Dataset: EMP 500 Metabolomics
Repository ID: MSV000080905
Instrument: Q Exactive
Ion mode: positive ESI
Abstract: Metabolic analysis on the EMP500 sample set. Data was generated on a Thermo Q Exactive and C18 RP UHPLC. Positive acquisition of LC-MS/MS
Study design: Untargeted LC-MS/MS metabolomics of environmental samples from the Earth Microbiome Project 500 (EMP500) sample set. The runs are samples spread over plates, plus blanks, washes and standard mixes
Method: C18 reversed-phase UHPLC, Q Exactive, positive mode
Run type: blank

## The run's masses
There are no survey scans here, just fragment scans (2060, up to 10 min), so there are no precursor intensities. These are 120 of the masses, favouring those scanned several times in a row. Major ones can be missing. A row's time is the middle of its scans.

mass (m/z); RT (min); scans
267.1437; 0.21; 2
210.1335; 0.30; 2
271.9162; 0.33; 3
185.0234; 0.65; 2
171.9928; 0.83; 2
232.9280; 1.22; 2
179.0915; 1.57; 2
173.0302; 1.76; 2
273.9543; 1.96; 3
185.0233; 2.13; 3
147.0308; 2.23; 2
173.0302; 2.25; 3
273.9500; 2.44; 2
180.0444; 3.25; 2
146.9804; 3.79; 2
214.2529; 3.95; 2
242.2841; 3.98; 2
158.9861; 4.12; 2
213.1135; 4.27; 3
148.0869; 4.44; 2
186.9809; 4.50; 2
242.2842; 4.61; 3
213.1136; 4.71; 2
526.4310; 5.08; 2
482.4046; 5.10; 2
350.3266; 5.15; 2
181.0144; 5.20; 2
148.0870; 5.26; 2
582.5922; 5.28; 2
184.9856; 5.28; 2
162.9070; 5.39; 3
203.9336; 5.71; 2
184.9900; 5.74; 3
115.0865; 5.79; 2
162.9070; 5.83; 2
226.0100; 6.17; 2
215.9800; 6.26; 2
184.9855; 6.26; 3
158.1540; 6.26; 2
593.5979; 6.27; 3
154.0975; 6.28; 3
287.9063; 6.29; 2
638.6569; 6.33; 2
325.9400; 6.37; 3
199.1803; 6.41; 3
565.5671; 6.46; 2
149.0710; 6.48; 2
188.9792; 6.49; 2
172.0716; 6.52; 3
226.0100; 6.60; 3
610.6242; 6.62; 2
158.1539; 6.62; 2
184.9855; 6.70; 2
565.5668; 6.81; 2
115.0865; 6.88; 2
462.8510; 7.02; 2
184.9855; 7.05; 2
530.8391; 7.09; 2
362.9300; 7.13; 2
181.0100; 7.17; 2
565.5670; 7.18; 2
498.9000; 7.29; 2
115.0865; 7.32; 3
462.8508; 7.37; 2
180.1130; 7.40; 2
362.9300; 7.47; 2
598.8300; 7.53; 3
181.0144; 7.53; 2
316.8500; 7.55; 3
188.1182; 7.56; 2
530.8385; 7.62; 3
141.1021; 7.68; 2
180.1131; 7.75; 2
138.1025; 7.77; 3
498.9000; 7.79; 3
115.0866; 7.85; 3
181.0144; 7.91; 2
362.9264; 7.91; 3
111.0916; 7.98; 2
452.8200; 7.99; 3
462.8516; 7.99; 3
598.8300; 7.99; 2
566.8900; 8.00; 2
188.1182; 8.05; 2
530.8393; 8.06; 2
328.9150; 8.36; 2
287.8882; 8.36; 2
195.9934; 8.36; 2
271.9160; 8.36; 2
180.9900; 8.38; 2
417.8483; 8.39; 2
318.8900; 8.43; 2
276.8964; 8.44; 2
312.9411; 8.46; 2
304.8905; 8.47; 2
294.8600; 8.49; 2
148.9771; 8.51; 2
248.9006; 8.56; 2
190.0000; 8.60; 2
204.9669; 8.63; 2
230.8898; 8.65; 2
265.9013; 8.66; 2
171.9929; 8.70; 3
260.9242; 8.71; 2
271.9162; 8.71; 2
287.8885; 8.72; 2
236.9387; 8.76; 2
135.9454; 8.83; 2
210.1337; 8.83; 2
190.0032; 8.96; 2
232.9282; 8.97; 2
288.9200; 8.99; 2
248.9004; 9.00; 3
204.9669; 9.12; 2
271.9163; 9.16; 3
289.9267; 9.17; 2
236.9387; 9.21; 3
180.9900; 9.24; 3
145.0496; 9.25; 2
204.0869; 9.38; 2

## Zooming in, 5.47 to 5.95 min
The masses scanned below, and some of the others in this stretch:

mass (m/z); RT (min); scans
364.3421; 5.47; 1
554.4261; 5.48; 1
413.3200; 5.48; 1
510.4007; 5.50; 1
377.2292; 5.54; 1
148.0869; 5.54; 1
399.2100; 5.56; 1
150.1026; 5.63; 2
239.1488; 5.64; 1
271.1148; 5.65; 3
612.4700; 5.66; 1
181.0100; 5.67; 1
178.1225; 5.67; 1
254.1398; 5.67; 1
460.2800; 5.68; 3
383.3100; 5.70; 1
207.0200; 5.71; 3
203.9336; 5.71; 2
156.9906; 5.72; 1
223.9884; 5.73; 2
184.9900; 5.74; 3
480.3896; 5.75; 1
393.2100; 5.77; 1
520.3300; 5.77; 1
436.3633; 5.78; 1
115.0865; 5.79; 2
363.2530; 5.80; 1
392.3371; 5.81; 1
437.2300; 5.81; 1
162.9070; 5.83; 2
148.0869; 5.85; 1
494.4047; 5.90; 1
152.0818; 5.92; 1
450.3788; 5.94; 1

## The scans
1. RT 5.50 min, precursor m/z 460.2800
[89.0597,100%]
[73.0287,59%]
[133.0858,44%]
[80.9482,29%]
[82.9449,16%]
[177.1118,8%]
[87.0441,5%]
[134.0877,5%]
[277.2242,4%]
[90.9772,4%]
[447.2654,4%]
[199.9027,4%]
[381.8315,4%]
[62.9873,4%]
By mass alone: 89.0597 C4H9O2+, 87.0441 C4H7O2+, 73.0287 C3H5O2+. Ranked ion formulas (unconfirmed): C21H44NNaO6P+ 0.27; C25H38N3O5+ 0.17.

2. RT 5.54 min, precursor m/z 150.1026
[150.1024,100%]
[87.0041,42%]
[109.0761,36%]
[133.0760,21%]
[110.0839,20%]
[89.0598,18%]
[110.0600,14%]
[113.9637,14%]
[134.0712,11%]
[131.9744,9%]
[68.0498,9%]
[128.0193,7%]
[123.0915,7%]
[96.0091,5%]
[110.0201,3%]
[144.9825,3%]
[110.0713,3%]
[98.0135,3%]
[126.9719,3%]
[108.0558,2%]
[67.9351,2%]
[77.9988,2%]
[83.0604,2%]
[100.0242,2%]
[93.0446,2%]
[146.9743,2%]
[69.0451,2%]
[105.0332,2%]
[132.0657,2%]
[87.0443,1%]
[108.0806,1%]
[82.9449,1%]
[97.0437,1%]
Ion formula C8H12N3+; adduct and structure open.

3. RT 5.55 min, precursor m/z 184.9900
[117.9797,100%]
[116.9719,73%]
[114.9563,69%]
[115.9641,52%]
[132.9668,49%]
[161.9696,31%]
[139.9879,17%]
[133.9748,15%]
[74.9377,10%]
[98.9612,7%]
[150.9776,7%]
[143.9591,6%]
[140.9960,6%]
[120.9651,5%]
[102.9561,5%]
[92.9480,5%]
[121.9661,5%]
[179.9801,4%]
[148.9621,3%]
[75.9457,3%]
Reads as inorganic or metal-containing ion.

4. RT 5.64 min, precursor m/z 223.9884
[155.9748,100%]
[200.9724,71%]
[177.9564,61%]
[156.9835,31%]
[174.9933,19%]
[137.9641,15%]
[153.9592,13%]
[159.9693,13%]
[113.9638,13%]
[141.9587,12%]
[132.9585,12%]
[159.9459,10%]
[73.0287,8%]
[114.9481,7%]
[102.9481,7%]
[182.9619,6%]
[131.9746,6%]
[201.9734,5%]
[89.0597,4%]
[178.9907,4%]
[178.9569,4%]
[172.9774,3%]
Reads as inorganic or metal-containing ion.

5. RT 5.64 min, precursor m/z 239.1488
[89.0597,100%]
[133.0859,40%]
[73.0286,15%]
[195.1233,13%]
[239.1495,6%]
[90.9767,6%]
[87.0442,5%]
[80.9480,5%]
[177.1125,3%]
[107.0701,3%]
[M+H]+ of C10H22O6, probably pentaethylene glycol, OCCOCCOCCOCCOCCO.
Peak assignments: 73.0286 = C3H5O2+ | 87.0442 = C4H7O2+ | 89.0597 = C4H9O2+ loss of C6H14O4 | 133.0859 = C6H13O3+ loss of C4H10O3 | 195.1233 = C8H19O5+ loss of C2H4O | 239.1495 = C10H23O6+ (precursor)
Possible structures for C10H22O6 [M+H]+ (probability): pentaethylene glycol, OCCOCCOCCOCCOCCO (0.87) | none of these (0.13)

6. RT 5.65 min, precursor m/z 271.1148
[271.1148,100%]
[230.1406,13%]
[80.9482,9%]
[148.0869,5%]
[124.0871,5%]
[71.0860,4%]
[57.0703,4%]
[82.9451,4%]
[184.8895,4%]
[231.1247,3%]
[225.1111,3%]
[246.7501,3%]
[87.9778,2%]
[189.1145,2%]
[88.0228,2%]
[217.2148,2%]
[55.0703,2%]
Reads as inorganic or metal-containing ion. This scan alone may not settle the call.

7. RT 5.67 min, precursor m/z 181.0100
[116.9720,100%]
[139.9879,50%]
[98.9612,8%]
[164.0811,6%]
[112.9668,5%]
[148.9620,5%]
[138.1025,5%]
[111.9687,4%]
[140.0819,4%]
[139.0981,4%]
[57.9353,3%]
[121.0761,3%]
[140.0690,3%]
Reads as inorganic or metal-containing ion. This scan alone may not settle the call.

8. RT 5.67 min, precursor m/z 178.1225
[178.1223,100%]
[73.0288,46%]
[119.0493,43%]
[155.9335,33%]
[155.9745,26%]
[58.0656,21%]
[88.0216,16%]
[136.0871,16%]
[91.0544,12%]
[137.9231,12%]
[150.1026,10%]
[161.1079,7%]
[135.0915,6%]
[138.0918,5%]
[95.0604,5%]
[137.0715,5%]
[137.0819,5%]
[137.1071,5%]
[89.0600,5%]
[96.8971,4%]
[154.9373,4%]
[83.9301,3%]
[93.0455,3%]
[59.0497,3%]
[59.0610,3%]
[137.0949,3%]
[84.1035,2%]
Ion formula C11H16NO+; adduct and structure open. This scan alone may not settle the call.

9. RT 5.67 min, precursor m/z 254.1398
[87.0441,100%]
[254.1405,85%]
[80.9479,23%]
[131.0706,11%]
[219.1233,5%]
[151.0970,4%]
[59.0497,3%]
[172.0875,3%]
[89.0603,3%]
By mass alone: 131.0706 C6H11O3+, 87.0441 C4H7O2+.

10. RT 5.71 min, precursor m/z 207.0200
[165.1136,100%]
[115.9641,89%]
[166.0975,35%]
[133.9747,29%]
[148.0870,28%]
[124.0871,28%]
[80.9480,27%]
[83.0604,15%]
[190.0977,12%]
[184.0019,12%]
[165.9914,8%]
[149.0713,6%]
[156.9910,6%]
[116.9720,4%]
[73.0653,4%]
No annotation.

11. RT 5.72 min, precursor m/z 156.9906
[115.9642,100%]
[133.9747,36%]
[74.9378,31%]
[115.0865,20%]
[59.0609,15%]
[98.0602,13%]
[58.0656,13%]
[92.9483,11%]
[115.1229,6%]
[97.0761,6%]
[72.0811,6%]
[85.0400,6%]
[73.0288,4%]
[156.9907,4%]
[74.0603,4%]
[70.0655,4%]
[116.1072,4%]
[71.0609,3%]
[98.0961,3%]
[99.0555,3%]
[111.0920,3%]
Reads as inorganic or metal-containing ion. This scan alone may not settle the call.

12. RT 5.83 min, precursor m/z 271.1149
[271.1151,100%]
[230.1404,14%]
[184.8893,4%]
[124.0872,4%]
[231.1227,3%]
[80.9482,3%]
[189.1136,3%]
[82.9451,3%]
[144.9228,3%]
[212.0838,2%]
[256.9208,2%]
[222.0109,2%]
Reads as inorganic or metal-containing ion. This scan alone may not settle the call.

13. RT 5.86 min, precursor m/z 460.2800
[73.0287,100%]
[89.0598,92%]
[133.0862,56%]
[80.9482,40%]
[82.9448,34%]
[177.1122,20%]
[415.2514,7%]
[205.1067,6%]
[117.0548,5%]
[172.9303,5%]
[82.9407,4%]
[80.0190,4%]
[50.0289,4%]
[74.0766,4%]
By mass alone: 133.0862 C6H13O3+, 117.0548 C5H9O3+, 89.0598 C4H9O2+, 73.0287 C3H5O2+. Ranked ion formulas (unconfirmed): C25H38N3O5+ 0.47; C21H44NNaO6P+ 0.32.

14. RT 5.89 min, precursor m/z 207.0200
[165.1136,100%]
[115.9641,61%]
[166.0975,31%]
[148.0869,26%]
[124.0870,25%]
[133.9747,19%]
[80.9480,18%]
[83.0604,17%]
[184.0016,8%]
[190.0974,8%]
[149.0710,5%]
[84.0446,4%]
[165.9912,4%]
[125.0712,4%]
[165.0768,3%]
No confident match or formula.

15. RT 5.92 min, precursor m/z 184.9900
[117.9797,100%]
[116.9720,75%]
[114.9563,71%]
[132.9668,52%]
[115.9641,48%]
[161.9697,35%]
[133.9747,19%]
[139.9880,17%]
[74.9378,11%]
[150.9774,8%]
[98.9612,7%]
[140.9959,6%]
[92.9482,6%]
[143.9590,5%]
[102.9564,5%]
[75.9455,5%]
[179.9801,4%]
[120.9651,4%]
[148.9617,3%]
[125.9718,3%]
Reads as inorganic or metal-containing ion.

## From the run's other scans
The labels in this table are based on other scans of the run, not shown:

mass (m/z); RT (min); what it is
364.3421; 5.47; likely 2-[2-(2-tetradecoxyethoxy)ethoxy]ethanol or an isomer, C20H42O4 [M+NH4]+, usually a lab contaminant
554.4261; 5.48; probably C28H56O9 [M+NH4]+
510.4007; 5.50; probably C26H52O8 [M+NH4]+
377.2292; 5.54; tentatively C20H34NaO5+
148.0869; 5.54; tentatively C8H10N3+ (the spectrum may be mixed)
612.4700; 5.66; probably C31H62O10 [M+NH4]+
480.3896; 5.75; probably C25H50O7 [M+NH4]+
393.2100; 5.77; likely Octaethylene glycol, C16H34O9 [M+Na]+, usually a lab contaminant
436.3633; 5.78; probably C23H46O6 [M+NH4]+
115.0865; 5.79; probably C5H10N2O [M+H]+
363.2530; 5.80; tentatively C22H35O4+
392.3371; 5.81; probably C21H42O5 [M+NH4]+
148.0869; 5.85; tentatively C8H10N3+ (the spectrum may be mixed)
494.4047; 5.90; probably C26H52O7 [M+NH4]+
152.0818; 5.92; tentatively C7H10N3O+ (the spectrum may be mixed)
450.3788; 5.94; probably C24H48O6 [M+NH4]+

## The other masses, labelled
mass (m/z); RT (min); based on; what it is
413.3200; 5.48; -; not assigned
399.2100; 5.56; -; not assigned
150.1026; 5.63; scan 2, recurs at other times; probably C8H12N3+ (perhaps background, or a peak's tail)
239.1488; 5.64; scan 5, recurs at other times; likely pentaethylene glycol, C10H22O6 [M+H]+, usually a lab contaminant (perhaps background, or a peak's tail)
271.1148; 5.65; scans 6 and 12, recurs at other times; probably an inorganic or metal-containing ion (perhaps background, or a peak's tail)
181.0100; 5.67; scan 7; probably an inorganic or metal-containing ion
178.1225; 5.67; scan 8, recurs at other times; probably C11H16NO+ (perhaps background, or a peak's tail)
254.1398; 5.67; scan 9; not assigned
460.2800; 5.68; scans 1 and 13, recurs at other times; not assigned (perhaps background, or a peak's tail)
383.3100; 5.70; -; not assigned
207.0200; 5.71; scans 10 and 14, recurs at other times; not assigned (perhaps background, or a peak's tail)
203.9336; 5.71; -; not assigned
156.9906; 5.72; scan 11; probably an inorganic or metal-containing ion
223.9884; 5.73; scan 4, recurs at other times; probably an inorganic or metal-containing ion (perhaps background, or a peak's tail)
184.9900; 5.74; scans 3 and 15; probably an inorganic or metal-containing ion
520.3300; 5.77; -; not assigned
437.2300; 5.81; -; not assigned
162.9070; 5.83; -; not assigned